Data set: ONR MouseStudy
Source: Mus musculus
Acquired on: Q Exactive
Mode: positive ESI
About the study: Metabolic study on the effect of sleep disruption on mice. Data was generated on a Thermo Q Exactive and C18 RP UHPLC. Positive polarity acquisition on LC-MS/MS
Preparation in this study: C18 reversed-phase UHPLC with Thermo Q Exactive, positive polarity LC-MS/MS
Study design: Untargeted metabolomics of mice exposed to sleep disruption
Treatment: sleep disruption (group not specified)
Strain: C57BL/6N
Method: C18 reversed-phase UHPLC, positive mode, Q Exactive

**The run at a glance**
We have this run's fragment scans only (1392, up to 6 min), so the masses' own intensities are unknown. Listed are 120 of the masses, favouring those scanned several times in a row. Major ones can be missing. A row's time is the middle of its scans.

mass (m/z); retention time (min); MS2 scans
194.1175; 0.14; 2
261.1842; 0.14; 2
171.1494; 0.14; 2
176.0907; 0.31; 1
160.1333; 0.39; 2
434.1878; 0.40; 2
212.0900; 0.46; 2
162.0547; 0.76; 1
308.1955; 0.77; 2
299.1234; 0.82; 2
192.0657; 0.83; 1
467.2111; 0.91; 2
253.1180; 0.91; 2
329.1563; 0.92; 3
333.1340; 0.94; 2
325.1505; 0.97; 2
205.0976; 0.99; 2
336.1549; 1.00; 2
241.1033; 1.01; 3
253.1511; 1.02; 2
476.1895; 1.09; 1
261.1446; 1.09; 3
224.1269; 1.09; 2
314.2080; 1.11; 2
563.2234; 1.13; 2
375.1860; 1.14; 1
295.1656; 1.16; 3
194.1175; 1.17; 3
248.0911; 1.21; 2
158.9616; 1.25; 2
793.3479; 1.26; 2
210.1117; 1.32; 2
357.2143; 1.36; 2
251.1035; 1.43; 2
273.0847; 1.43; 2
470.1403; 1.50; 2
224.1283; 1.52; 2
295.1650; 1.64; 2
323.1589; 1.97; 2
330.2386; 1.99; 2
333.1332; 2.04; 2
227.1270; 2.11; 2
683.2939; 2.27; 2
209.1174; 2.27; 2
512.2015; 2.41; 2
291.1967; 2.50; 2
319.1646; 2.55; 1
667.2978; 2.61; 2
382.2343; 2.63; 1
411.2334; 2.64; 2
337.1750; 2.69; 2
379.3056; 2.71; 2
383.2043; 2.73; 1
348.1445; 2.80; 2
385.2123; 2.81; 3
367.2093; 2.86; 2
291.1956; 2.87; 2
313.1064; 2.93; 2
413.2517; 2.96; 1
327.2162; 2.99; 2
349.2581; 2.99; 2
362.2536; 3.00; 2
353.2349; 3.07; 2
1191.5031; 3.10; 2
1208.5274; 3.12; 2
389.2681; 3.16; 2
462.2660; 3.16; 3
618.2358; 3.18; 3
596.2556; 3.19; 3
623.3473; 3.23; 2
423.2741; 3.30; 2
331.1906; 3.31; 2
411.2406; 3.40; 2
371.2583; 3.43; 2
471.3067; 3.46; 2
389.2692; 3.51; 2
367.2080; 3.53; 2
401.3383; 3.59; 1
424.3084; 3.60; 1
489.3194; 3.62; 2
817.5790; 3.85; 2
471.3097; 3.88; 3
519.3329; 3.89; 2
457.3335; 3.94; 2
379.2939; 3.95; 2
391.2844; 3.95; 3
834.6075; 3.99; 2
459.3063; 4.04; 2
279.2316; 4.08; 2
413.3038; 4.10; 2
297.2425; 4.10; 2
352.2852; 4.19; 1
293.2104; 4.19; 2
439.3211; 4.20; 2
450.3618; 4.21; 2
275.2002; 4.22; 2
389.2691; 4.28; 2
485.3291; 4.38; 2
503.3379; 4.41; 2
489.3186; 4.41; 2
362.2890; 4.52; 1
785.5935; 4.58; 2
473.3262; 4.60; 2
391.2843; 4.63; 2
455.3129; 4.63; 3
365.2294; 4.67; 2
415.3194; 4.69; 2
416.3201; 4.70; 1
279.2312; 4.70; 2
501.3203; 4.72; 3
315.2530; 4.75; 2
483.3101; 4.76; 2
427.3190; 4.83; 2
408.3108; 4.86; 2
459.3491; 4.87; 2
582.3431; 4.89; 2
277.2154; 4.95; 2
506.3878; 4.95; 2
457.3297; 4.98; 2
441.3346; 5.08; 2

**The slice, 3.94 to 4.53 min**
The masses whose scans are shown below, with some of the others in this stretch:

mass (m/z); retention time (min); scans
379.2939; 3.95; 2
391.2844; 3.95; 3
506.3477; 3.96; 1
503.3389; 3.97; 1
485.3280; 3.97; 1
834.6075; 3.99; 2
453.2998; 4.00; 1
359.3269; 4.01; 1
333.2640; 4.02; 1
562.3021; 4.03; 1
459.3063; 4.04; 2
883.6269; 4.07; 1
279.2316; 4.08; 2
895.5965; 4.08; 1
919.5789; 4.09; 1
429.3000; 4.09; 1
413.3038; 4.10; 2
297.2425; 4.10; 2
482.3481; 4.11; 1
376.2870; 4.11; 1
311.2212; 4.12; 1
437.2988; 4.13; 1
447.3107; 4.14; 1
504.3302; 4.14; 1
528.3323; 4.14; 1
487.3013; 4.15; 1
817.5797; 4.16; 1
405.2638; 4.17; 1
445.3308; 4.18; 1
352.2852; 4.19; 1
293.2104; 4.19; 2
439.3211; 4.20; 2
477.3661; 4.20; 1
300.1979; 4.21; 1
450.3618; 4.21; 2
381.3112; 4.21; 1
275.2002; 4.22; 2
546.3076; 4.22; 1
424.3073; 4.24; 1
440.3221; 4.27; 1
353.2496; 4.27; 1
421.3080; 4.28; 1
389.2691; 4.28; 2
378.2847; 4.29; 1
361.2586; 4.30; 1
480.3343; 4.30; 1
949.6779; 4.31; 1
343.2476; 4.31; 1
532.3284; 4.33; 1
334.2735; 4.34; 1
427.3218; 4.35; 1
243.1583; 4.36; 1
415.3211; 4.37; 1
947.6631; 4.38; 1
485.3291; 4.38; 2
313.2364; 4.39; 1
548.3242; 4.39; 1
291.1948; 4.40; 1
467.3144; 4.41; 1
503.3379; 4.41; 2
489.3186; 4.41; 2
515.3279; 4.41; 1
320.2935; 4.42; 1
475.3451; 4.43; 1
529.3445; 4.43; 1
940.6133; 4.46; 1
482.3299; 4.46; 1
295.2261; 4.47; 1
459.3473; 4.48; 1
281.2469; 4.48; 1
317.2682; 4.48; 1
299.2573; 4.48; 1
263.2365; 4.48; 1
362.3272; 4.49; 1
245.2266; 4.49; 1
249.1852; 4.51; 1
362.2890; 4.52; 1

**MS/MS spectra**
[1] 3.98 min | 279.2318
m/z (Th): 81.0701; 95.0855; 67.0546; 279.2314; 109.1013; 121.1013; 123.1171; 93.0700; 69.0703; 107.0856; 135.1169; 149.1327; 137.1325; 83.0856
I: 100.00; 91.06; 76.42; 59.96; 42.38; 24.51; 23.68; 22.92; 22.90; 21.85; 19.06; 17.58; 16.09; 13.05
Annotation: Ion formula C18H31O2+; adduct and structure open.
Peak assignments:
  279.2314 C18H31O2+ precursor
  149.1327 C11H17+ (loss of C7H14O2)
  137.1325 C10H17+ (loss of C8H14O2)
  135.1169 C10H15+ (loss of C8H16O2)
  123.1171 C9H15+ (loss of C9H16O2)
  109.1013 C8H13+ (loss of C10H18O2)
  107.0856 C8H11+ (loss of C10H20O2)
  95.0855 C7H11+ (loss of C11H20O2)
  93.0700 C7H9+ (loss of C11H22O2)
  83.0856 C6H11+ (loss of C12H20O2)
  81.0701 C6H9+ (loss of C12H22O2)
  69.0703 C5H9+
  67.0546 C5H7+

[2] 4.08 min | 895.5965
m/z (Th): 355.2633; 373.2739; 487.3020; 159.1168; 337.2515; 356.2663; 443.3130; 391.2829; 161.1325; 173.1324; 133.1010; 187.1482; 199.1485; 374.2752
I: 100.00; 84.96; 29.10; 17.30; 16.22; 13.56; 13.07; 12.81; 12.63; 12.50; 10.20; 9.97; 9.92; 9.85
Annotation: Low-mass fragments fit 173.1324 C13H17+, 161.1325 C12H17+, 159.1168 C12H15+.

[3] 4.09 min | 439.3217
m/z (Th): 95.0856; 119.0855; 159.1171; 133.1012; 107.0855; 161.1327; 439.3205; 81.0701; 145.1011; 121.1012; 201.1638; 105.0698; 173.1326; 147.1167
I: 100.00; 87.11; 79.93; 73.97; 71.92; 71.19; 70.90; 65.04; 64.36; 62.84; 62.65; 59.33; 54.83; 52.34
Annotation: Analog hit: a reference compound | CC(=CCCC(C)C1CCC2(C)C3=CCC4C(C)(C)C(=O)CCC4(C)C3CCC12C)C(=O)O | [M+H]+ | delta -16.0313 | -CH4. Likely C29H42O3, observed as [M+H]+. The scaffold is a hypothesis.
Peak assignments:
  439.3205 C29H43O3+ precursor
  201.1638 C15H21+
  173.1326 C13H17+
  161.1327 C12H17+
  159.1171 C12H15+
  119.0855 C9H11+
  107.0855 C8H11+
  105.0698 C8H9+
  95.0856 C7H11+
  81.0701 C6H9+

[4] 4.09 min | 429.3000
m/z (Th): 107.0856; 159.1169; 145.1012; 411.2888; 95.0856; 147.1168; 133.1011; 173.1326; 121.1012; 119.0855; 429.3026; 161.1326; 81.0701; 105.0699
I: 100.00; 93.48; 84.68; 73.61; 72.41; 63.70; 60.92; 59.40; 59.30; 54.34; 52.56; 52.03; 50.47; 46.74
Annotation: Ion formula C27H41O4+; adduct and structure open.
Peak assignments:
  429.3026 C27H41O4+ precursor
  411.2888 C27H39O3+ (loss of H2O)
  173.1326 C13H17+
  161.1326 C12H17+
  159.1169 C12H15+
  119.0855 C9H11+
  107.0856 C8H11+
  105.0699 C8H9+
  95.0856 C7H11+
  81.0701 C6H9+

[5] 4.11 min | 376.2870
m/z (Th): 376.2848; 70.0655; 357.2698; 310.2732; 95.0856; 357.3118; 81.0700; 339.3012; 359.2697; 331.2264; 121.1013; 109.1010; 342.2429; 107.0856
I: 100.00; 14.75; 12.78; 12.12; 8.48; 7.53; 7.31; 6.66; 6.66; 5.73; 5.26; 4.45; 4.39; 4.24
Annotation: Best ion formula, uncertain: C23H38NO3+.
Peak assignments:
  376.2848 C23H38NO3+ precursor
  342.2429 C22H32NO2+
  331.2264 C21H31O3+ (loss of C2H7N)
  310.2732 C19H36NO2+ (loss of C4H2O)
  109.1010 C8H13+
  107.0856 C8H11+
  95.0856 C7H11+
  81.0700 C6H9+
  70.0655 C4H8N+

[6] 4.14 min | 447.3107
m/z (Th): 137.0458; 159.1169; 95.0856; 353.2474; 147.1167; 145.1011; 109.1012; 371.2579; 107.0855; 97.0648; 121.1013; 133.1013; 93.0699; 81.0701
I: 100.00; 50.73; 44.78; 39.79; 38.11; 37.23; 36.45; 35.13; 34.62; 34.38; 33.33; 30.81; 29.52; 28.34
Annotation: Best ion formula, uncertain: C27H43O5+.
Peak assignments:
  371.2579 C24H35O3+ (loss of C3H8O2)
  353.2474 C24H33O2+
  159.1169 C12H15+
  109.1012 C8H13+
  107.0855 C8H11+
  97.0648 C6H9O+
  95.0856 C7H11+
  93.0699 C7H9+
  81.0701 C6H9+

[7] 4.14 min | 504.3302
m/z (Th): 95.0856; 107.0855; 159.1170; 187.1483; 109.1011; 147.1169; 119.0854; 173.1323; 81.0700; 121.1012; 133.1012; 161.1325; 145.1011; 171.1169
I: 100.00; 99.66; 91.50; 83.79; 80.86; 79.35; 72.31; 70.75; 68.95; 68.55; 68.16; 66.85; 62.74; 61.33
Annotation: Ion formula C27H47NNaO6+; adduct and structure open. Another ion of the same compound would help confirm this.
Peak assignments:
  187.1483 C14H19+
  173.1323 C13H17+
  171.1169 C13H15+
  161.1325 C12H17+
  159.1170 C12H15+
  119.0854 C9H11+
  109.1011 C8H13+
  107.0855 C8H11+
  95.0856 C7H11+
  81.0700 C6H9+

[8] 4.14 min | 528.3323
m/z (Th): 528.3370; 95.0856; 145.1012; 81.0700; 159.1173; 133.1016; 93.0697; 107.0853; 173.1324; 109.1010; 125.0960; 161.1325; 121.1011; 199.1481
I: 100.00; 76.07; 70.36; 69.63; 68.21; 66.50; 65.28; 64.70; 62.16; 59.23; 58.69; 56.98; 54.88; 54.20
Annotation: Level 4: C28H49NO6S | [M+H]+.
Peak assignments:
  528.3370 C28H50NO6S+ precursor
  199.1481 C15H19+
  173.1324 C13H17+
  161.1325 C12H17+
  159.1173 C12H15+
  125.0960 C8H13O+
  109.1010 C8H13+
  107.0853 C8H11+
  95.0856 C7H11+
  93.0697 C7H9+
  81.0700 C6H9+

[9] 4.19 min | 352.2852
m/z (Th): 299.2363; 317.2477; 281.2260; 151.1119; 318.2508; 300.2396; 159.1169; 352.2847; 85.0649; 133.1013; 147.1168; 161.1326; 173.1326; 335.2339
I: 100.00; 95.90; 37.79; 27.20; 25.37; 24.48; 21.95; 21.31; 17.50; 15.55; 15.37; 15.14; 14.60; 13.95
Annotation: Ion C21H38NO3+, likely [M+NH4]+ of C21H34O3; structure open.
Peak assignments:
  352.2847 C21H38NO3+ precursor
  317.2477 C21H33O2+ (loss of H2O + NH3)
  299.2363 C21H31O+ (loss of 2 H2O + NH3)
  281.2260 C21H29+
  173.1326 C13H17+
  161.1326 C12H17+ (loss of C9H21NO3)
  159.1169 C12H15+
  151.1119 C10H15O+
  85.0649 C5H9O+
Possible structures for C21H34O3 [M+NH4]+ (probability):
  5alpha-pregnan-3alpha,11beta-diol-20-one, CC(=O)C1CCC2C3CCC4CC(O)CCC4(C)C3C(O)CC12C (14%)
  CC(=O)C1CCC2C3CC(O)C4CC(O)CCC4(C)C3CCC12C (10%)
  3alpha,12alpha-Dihydroxy-5beta-pregnan-20-one, CC(=O)C1CCC2C3CCC4CC(O)CCC4(C)C3CC(O)C12C (4%)
  CC(=O)C1(O)CCC2C3CCC4CC(O)CCC4(C)C3CCC21C (4%)
  not listed (68%)

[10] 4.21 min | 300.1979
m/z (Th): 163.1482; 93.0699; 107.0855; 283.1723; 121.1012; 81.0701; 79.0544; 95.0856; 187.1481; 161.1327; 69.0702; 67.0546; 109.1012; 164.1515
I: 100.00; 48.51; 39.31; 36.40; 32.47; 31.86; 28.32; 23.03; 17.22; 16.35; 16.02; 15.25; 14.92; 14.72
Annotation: Ion formula C16H30NO2S+; adduct and structure open.
Peak assignments:
  283.1723 C16H27O2S+ (loss of NH3)
  187.1481 C14H19+
  163.1482 C12H19+ (loss of C4H11NO2S)
  161.1327 C12H17+
  109.1012 C8H13+ (loss of C8H17NO2S)
  107.0855 C8H11+ (loss of C8H19NO2S)
  95.0856 C7H11+
  93.0699 C7H9+
  81.0701 C6H9+
  79.0544 C6H7+
  69.0702 C5H9+
  67.0546 C5H7+

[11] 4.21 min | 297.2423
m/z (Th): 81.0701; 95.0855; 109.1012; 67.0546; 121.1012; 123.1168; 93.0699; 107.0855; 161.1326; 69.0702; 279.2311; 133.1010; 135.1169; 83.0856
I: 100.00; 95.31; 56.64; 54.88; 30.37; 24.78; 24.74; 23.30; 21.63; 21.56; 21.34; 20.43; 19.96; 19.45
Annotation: A weak lead: FA 18:1;O2, C18H34O4, [M+H-H2O]+.
Peak assignments:
  279.2311 C18H31O2+ (loss of H2O)
  161.1326 C12H17+
  135.1169 C10H15+ (loss of C8H18O3)
  123.1168 C9H15+ (loss of C9H18O3)
  109.1012 C8H13+ (loss of C10H20O3)
  107.0855 C8H11+ (loss of C10H22O3)
  95.0855 C7H11+
  93.0699 C7H9+
  83.0856 C6H11+
  81.0701 C6H9+
  69.0702 C5H9+
  67.0546 C5H7+

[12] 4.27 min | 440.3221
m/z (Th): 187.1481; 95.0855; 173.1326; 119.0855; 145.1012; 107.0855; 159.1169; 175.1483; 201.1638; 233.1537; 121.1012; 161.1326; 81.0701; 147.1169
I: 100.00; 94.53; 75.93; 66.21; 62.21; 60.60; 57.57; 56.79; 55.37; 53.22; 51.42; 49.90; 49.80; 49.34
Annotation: Best ion formula, uncertain: C29H43O3+. The selected precursor is its M+1 isotope peak.

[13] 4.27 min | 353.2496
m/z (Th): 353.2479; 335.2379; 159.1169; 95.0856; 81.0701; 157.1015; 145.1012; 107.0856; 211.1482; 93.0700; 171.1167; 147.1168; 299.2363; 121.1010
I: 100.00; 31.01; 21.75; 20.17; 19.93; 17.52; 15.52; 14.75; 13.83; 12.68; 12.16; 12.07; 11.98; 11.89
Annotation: Ion formula C24H33O2+; adduct and structure open. May be an in-source fragment.
Peak assignments:
  353.2479 C24H33O2+ precursor
  335.2379 C24H31O+ (loss of H2O)
  299.2363 C21H31O+ (loss of C3H2O)
  211.1482 C16H19+ (loss of C8H14O2)
  171.1167 C13H15+ (loss of C11H18O2)
  159.1169 C12H15+ (loss of C12H18O2)
  157.1015 C12H13+ (loss of C12H20O2)
  107.0856 C8H11+
  95.0856 C7H11+
  93.0700 C7H9+
  81.0701 C6H9+

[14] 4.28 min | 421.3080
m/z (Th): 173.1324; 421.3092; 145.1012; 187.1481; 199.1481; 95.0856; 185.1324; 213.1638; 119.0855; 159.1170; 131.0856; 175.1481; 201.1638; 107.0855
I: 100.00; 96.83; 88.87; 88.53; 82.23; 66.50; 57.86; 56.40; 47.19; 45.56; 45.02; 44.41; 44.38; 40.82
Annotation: Comes out with scan 3, and together they fit one molecule, C29H42O3, as [M+H]+ there and [M+H-H2O]+ here. So this ion is probably C29H41O2+.
Peak assignments:
  421.3092 C29H41O2+ precursor
  213.1638 C16H21+
  201.1638 C15H21+
  199.1481 C15H19+
  187.1481 C14H19+
  185.1324 C14H17+
  175.1481 C13H19+
  173.1324 C13H17+
  159.1170 C12H15+
  131.0856 C10H11+
  119.0855 C9H11+
  107.0855 C8H11+
  95.0856 C7H11+

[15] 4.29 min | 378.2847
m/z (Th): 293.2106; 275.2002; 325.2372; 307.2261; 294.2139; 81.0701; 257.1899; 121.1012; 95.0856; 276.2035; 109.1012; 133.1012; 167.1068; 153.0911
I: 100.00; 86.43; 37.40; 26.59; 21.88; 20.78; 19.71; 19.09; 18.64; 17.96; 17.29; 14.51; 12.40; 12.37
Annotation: Ion C19H40NO6+, likely [M+NH4]+ of C19H36O6; structure open.
Peak assignments:
  325.2372 C19H33O4+ (loss of 2 H2O + NH3)
  307.2261 C19H31O3+
  293.2106 C18H29O3+
  275.2002 C18H27O2+
  167.1068 C10H15O2+
  153.0911 C9H13O2+
  109.1012 C8H13+
  95.0856 C7H11+
  81.0701 C6H9+

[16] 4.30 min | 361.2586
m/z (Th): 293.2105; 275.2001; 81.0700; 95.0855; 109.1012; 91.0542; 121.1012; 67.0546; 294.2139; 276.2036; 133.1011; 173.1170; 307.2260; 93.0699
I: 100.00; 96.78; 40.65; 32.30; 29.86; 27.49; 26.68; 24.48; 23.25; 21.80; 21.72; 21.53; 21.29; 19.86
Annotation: Elutes with scan 15, and together they fit one molecule, C19H36O6, as [M+NH4]+ there and [M+H]+ here. A weak lead: FA 18:1;O4 methyl ester, C19H36O6, [M+H]+.
Peak assignments:
  307.2260 C19H31O3+ (loss of 3 H2O)
  293.2105 C18H29O3+
  275.2001 C18H27O2+
  173.1170 C9H17O3+ (loss of C10H20O3)
  109.1012 C8H13+
  95.0855 C7H11+
  93.0699 C7H9+
  91.0542 C7H7+
  81.0700 C6H9+
  67.0546 C5H7+

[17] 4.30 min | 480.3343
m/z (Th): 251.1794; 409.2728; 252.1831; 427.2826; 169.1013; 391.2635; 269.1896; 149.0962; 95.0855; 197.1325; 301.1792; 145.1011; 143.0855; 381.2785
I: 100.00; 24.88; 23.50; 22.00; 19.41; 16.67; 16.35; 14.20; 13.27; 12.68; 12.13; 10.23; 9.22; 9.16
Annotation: Ion C27H46NO6+, likely [M+NH4]+ of C27H42O6; structure open.
Peak assignments:
  427.2826 C27H39O4+ (loss of 2 H2O + NH3)
  409.2728 C27H37O3+
  391.2635 C27H35O2+
  381.2785 C26H37O2+
  251.1794 C19H23+
  197.1325 C15H17+
  169.1013 C13H13+
  149.0962 C10H13O+
  143.0855 C11H11+
  95.0855 C7H11+

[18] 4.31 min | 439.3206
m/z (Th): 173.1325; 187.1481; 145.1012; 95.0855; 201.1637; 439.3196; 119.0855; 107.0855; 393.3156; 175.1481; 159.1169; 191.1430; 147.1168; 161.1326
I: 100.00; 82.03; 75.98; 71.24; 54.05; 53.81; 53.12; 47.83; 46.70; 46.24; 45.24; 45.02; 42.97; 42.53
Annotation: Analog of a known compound (CC(=CCCC(C)C1CCC2(C)C3=CCC4C(C)(C)C(=O)CCC4(C)C3CCC12C)C(=O)O); mass difference -16.0313, -CH4. Likely C29H42O3, observed as [M+H]+. The formula is firmer than the structure.
Peak assignments:
  439.3196 C29H43O3+ precursor
  201.1637 C15H21+
  191.1430 C13H19O+
  187.1481 C14H19+
  175.1481 C13H19+
  173.1325 C13H17+
  161.1326 C12H17+
  159.1169 C12H15+
  119.0855 C9H11+
  107.0855 C8H11+
  95.0855 C7H11+

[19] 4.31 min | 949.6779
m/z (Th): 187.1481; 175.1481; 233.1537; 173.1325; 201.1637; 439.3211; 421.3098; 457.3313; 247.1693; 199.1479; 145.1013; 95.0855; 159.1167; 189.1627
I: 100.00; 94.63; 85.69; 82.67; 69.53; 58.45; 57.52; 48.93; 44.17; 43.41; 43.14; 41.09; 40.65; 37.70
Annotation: Low-mass fragments fit 173.1325 C13H17+, 159.1167 C12H15+, 95.0855 C7H11+.

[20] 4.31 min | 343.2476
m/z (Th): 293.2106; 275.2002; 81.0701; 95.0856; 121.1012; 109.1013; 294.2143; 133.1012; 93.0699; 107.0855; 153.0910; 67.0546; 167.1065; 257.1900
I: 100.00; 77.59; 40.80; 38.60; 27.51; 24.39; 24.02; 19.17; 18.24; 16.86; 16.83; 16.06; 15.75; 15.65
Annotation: Appears at about the same time as scan 16, and the two masses fit one molecule, C19H36O6, as [M+H]+ there and [M+H-H2O]+ here. That would make the ion C19H35O5+.
Peak assignments:
  293.2106 C18H29O3+
  275.2002 C18H27O2+
  257.1900 C18H25O+
  167.1065 C10H15O2+ (loss of C9H20O3)
  153.0910 C9H13O2+ (loss of C10H22O3)
  109.1013 C8H13+
  107.0855 C8H11+
  95.0856 C7H11+
  93.0699 C7H9+
  81.0701 C6H9+
  67.0546 C5H7+
Possible structures for C19H34O5 [M+H]+ (probability):
  13-Hydroxy-9-methoxy-10-oxo-11-octadecenoic acid, CCCCCC(O)C=CC(=O)C(CCCCCCCC(=O)O)OC (9%)
  not listed (91%)

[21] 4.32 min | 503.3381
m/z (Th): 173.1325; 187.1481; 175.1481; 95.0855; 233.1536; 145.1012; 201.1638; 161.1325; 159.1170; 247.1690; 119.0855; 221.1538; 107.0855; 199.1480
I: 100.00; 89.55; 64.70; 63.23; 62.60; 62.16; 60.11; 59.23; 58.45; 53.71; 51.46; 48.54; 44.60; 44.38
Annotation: C30H46O6, [M+H]+: ilexgeninA or an isomer (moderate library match). CC1CCC2(C(=O)O)CCC3(C)C(=CCC4C5(C)CCC(O)C(C)(C(=O)O)C5CCC43C)C2C1(C)O.
Peak assignments:
  247.1690 C16H23O2+
  221.1538 C14H21O2+
  201.1638 C15H21+
  199.1480 C15H19+
  187.1481 C14H19+
  175.1481 C13H19+
  173.1325 C13H17+
  161.1325 C12H17+
  159.1170 C12H15+
  119.0855 C9H11+
  107.0855 C8H11+
  95.0855 C7H11+

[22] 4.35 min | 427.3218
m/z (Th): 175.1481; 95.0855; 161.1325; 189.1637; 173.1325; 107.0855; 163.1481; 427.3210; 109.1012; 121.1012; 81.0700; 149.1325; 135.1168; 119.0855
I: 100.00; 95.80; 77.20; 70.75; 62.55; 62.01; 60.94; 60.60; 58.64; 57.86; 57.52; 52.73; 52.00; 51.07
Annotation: Ion formula C28H43O3+; adduct and structure open.
Peak assignments:
  427.3210 C28H43O3+ precursor
  189.1637 C14H21+
  175.1481 C13H19+
  173.1325 C13H17+
  163.1481 C12H19+
  161.1325 C12H17+
  149.1325 C11H17+
  135.1168 C10H15+
  119.0855 C9H11+
  109.1012 C8H13+
  107.0855 C8H11+
  95.0855 C7H11+
  81.0700 C6H9+

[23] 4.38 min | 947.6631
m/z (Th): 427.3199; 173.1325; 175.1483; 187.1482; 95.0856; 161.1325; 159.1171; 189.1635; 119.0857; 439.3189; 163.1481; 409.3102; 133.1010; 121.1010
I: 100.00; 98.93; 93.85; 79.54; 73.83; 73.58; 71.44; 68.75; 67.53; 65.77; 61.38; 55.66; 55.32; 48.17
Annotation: Low-mass fragments fit 173.1325 C13H17+, 163.1481 C12H19+, 161.1325 C12H17+, 159.1171 C12H15+, 119.0857 C9H11+, 95.0856 C7H11+.

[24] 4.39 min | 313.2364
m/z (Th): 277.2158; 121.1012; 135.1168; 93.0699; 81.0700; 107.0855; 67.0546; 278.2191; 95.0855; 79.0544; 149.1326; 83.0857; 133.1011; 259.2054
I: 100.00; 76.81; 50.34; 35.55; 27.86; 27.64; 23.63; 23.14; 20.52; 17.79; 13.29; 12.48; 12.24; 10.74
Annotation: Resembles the [M+H-H2O]+ spectrum of FA 18:2;O3 (m/z 311.2217); the precursor differs by +H2. That gives C18H33O4+. Most simply two more hydrogens (a reduced form), position undetermined. The scaffold is a hypothesis.
Peak assignments:
  277.2158 C18H29O2+ (loss of 2 H2O)
  259.2054 C18H27O+ (loss of 3 H2O)
  149.1326 C11H17+ (loss of C7H16O4)
  135.1168 C10H15+ (loss of C8H18O4)
  107.0855 C8H11+
  95.0855 C7H11+
  93.0699 C7H9+
  83.0857 C6H11+
  81.0700 C6H9+
  79.0544 C6H7+
  67.0546 C5H7+

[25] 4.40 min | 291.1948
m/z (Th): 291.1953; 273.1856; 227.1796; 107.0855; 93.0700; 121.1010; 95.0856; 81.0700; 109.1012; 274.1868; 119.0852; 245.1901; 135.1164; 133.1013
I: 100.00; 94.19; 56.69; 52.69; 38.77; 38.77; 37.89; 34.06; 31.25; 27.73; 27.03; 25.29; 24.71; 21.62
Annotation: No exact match. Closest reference: FA 18:2;O3 ([M+H-2H2O]+ 293.2111), shifted by -2.0157 (-H2). That gives C18H27O3+. Treat the relationship as a lead only.
Peak assignments:
  291.1953 C18H27O3+ precursor
  273.1856 C18H25O2+ (loss of H2O)
  245.1901 C17H25O+ (loss of CH2O2)
  227.1796 C17H23+ (loss of CH2O2 + H2O)
  135.1164 C10H15+ (loss of C8H12O3)
  119.0852 C9H11+ (loss of C9H16O3)
  109.1012 C8H13+ (loss of C10H14O3)
  107.0855 C8H11+ (loss of C10H16O3)
  95.0856 C7H11+ (loss of C11H16O3)
  93.0700 C7H9+ (loss of C11H18O3)
  81.0700 C6H9+

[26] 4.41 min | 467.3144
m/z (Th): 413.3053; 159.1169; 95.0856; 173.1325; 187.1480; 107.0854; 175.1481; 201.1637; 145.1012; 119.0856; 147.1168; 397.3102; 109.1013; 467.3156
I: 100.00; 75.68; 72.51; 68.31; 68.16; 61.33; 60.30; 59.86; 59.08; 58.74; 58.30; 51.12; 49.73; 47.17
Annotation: Comes out with scan 21, and together they fit one molecule, C30H46O6, as [M+H]+ there and [M+H-2H2O]+ here. So this ion is probably C30H43O4+.
Peak assignments:
  467.3156 C30H43O4+ precursor
  413.3053 C27H41O3+ (loss of C3H2O)
  397.3102 C27H41O2+ (loss of C3H2O2)
  201.1637 C15H21+
  187.1480 C14H19+
  175.1481 C13H19+
  173.1325 C13H17+
  159.1169 C12H15+
  119.0856 C9H11+
  109.1013 C8H13+
  107.0854 C8H11+
  95.0856 C7H11+

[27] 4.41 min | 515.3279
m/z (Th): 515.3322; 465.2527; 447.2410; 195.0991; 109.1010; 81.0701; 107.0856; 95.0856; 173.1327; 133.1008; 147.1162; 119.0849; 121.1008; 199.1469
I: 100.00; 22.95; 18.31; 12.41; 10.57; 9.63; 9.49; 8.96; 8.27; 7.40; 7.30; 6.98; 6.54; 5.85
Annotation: Low-mass fragments fit 173.1327 C13H17+, 109.1010 C8H13+, 107.0856 C8H11+, 95.0856 C7H11+, 81.0701 C6H9+.

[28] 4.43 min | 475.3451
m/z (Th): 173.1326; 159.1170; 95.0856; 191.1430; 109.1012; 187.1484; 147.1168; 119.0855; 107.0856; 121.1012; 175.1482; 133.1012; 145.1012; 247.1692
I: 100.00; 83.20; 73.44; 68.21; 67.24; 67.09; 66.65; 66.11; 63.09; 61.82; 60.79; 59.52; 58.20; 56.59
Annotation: Ion formula C29H47O5+; adduct and structure open. Another ion of the same compound would help confirm this.
Peak assignments:
  247.1692 C16H23O2+
  191.1430 C13H19O+
  187.1484 C14H19+
  175.1482 C13H19+
  173.1326 C13H17+
  159.1170 C12H15+
  119.0855 C9H11+
  109.1012 C8H13+
  107.0856 C8H11+
  95.0856 C7H11+

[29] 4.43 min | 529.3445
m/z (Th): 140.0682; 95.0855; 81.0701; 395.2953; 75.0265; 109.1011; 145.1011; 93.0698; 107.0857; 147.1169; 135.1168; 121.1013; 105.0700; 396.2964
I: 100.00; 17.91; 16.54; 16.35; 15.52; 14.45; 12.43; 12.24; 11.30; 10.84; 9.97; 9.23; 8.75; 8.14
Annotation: Low-mass fragments fit 135.1168 C10H15+, 109.1011 C8H13+, 107.0857 C8H11+, 105.0700 C8H9+, 95.0855 C7H11+, 93.0698 C7H9+, 81.0701 C6H9+.

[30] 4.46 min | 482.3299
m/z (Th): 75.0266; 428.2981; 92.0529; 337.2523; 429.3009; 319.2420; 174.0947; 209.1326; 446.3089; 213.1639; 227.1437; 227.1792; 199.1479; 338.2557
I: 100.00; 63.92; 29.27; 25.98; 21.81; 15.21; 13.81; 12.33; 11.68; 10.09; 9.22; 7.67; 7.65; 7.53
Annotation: Ion C27H48NO4S+, likely [M+H]+ of C27H47NO4S; structure open. Likely class: Steroids and steroid derivatives.
Peak assignments:
  446.3089 C27H44NO2S+ (loss of 2 H2O)
  428.2981 C27H42NOS+ (loss of 3 H2O)
  337.2523 C24H33O+
  319.2420 C24H31+
  227.1792 C17H23+
  227.1437 C16H19O+
  213.1639 C16H21+
  209.1326 C16H17+
  199.1479 C15H19+
  174.0947 C8H16NOS+
  92.0529 C3H10NS+
  75.0266 C3H7S+
Possible structures for C27H47NO4S [M+H]+ (probability):
  CSCCNC(=O)CCC(C)C1CCC2C3C(O)CC4CC(O)CCC4(C)C3CC(O)C12C (45%)
  CSCCNC(=O)CCC(C)C1CCC2C3C(O)C(O)C4CC(O)CCC4(C)C3CCC12C (14%)
  CSCCNC(=O)CCC(C)C1C(O)CC2C3C(O)CC4CC(O)CCC4(C)C3CCC21C (in silico) (3%)
  not listed (38%)

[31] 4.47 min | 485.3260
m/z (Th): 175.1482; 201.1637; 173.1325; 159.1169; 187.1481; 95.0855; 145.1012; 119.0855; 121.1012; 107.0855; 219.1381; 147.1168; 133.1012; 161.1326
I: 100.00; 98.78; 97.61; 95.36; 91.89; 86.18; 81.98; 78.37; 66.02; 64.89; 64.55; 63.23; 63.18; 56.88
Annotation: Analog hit: ilexgeninA | CC1CCC2(C(=O)O)CCC3(C)C(=CCC4C5(C)CCC(O)C(C)(C(=O)O)C5CCC43C)C2C1(C)O | [M+H]+ | delta -18.0106 | -H2O. That gives C30H45O5+. Probably water lost: an anhydro form, or an in-source dehydration ion of the same compound; the site is not known. Treat the relationship as a lead only.
Peak assignments:
  219.1381 C14H19O2+
  201.1637 C15H21+
  187.1481 C14H19+
  175.1482 C13H19+
  173.1325 C13H17+
  161.1326 C12H17+
  159.1169 C12H15+
  119.0855 C9H11+
  107.0855 C8H11+
  95.0855 C7H11+

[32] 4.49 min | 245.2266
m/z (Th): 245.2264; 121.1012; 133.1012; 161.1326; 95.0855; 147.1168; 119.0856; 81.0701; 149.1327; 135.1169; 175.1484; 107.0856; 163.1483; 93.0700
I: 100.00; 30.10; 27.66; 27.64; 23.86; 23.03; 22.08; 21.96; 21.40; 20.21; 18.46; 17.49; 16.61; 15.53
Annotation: Ion formula C18H29+; adduct and structure open.
Peak assignments:
  245.2264 C18H29+ precursor
  175.1484 C13H19+ (loss of C5H10)
  163.1483 C12H19+ (loss of C6H10)
  161.1326 C12H17+ (loss of C6H12)
  149.1327 C11H17+ (loss of C7H12)
  135.1169 C10H15+ (loss of C8H14)
  119.0856 C9H11+ (loss of C9H18)
  107.0856 C8H11+ (loss of C10H18)
  95.0855 C7H11+ (loss of C11H18)
  93.0700 C7H9+ (loss of C11H20)
  81.0701 C6H9+ (loss of C12H20)

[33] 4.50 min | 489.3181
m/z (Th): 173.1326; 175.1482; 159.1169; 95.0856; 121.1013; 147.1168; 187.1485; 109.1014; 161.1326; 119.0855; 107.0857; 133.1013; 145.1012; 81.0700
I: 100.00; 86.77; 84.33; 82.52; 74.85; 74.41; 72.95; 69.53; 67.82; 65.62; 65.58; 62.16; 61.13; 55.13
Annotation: Level 3: related to the [M+H]+ ion of ilexgeninA, CC1CCC2(C(=O)O)CCC3(C)C(=CCC4C5(C)CCC(O)C(C)(C(=O)O)C5CCC43C)C2C1(C)O, with -CH2 (-14.0157 Da). Formula C29H44O6, [M+H]+. Treat the relationship as a lead only.
Peak assignments:
  187.1485 C14H19+
  175.1482 C13H19+
  173.1326 C13H17+
  161.1326 C12H17+
  159.1169 C12H15+
  119.0855 C9H11+
  109.1014 C8H13+
  107.0857 C8H11+
  95.0856 C7H11+
  81.0700 C6H9+

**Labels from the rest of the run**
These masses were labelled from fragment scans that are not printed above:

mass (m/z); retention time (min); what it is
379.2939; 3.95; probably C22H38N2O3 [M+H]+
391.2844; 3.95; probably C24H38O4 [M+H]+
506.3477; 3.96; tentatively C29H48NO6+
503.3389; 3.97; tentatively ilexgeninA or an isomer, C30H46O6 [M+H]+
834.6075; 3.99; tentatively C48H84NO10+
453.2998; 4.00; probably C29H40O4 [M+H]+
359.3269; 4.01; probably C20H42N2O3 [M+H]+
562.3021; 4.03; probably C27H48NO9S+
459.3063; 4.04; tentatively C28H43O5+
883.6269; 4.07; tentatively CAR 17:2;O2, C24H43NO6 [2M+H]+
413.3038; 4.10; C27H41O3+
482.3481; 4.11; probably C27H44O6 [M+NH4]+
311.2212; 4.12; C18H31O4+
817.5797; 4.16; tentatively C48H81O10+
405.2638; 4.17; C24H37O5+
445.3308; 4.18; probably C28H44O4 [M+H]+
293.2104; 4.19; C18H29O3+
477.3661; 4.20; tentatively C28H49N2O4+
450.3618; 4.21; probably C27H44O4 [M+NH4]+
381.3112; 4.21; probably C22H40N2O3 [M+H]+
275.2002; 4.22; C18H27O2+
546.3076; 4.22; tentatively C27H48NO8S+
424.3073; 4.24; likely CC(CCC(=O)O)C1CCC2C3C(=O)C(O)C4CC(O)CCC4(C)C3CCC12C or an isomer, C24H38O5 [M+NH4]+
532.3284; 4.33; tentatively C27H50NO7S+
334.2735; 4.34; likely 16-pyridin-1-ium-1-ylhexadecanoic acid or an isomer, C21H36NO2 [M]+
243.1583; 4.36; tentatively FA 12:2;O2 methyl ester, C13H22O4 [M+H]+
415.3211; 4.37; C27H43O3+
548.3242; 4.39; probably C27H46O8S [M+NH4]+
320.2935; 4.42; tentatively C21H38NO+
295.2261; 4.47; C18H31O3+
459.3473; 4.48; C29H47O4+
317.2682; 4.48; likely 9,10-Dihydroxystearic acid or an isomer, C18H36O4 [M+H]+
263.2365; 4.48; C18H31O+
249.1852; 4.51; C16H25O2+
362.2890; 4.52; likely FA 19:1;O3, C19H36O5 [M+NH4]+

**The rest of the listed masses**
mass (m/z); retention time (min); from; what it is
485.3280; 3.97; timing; probably [M+H-H2O]+ of the molecule that gives 503.3389 (tentatively ilexgeninA or an isomer)
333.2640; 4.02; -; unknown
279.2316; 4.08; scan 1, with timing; probably [M+H-2H2O]+ of the molecule that gives 297.2425 (tentatively FA 18:1;O2)
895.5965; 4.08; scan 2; unknown
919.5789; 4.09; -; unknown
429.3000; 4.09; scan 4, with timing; probably [M+H-2H2O]+ of the molecule that gives 482.3481 (C27H44O6)
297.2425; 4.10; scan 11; tentatively FA 18:1;O2, C18H34O4 [M+H-H2O]+
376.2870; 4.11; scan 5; tentatively C23H38NO3+
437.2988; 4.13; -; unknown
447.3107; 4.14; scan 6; tentatively C27H43O5+
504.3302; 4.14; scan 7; probably C27H47NNaO6+
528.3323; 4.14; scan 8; probably C28H49NO6S [M+H]+
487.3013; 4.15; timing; probably [M+Na]+ of the molecule that gives 482.3481 (C27H44O6)
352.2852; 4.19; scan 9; probably C21H34O3 [M+NH4]+
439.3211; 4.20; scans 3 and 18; probably C29H42O3 [M+H]+
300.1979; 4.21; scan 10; C16H30NO2S+
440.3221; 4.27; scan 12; perhaps an isotope peak of C29H43O3+
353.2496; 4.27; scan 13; C24H33O2+
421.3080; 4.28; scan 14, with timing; probably [M+H-H2O]+ of the molecule that gives 439.3211 (C29H42O3)
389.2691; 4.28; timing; probably [M+H-H2O]+ of the molecule that gives 424.3073 (C24H38O5)
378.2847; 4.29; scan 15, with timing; probably [M+NH4]+ of the molecule that gives 361.2586 (tentatively FA 18:1;O4 methyl ester)
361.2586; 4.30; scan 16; tentatively FA 18:1;O4 methyl ester, C19H36O6 [M+H]+
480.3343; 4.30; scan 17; probably C27H42O6 [M+NH4]+
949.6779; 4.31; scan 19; unknown
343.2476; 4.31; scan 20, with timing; probably [M+H-H2O]+ of the molecule that gives 361.2586 (tentatively FA 18:1;O4 methyl ester)
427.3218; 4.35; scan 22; C28H43O3+
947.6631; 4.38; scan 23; unknown
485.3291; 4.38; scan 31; C30H45O5+
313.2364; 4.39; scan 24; C18H33O4+
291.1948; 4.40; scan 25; C18H27O3+
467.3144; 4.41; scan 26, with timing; probably [M+H-2H2O]+ of the molecule that gives 503.3379 (tentatively ilexgeninA or an isomer)
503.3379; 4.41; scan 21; tentatively ilexgeninA or an isomer, C30H46O6 [M+H]+
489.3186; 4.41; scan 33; probably C29H44O6 [M+H]+
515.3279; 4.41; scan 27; unknown
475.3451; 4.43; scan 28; probably C29H47O5+
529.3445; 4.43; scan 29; unknown
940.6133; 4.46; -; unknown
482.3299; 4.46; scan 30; probably C27H47NO4S [M+H]+
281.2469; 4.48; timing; probably [M+H-2H2O]+ of the molecule that gives 317.2682 (likely 9,10-Dihydroxystearic acid or an isomer)
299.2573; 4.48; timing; probably [M+H-H2O]+ of the molecule that gives 317.2682 (likely 9,10-Dihydroxystearic acid or an isomer)
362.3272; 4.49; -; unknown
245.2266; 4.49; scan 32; C18H29+

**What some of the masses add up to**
- At 3.97 min, 2 masses probably come from one molecule, tentatively ilexgeninA or an isomer (C30H46O6): 503.3389 [M+H]+ and 485.3280 [M+H-H2O]+.
- At 4.10 min, 2 masses probably come from one molecule, tentatively FA 18:1;O2 (C18H34O4): 297.2425 [M+H-H2O]+ and 279.2316 [M+H-2H2O]+.
- At 4.11 min, 3 masses probably come from one molecule, C27H44O6: 482.3481 [M+NH4]+, 487.3013 [M+Na]+ and 429.3000 [M+H-2H2O]+.
- At 4.20 min, 2 masses probably come from one molecule, C29H42O3: 439.3211 [M+H]+ and 421.3080 [M+H-H2O]+.
- At 4.24 min, 2 masses probably come from one molecule, likely CC(CCC(=O)O)C1CCC2C3C(=O)C(O)C4CC(O)CCC4(C)C3CCC12C or an isomer (C24H38O5): 424.3073 [M+NH4]+ and 389.2691 [M+H-H2O]+.
- At 4.30 min, 3 masses probably come from one molecule, tentatively FA 18:1;O4 methyl ester (C19H36O6): 361.2586 [M+H]+, 378.2847 [M+NH4]+ and 343.2476 [M+H-H2O]+.
- At 4.41 min, 2 masses probably come from one molecule, tentatively ilexgeninA or an isomer (C30H46O6): 503.3379 [M+H]+ and 467.3144 [M+H-2H2O]+.
- At 4.48 min, 3 masses probably come from one molecule, likely 9,10-Dihydroxystearic acid or an isomer (C18H36O4): 317.2682 [M+H]+, 299.2573 [M+H-H2O]+ and 281.2469 [M+H-2H2O]+.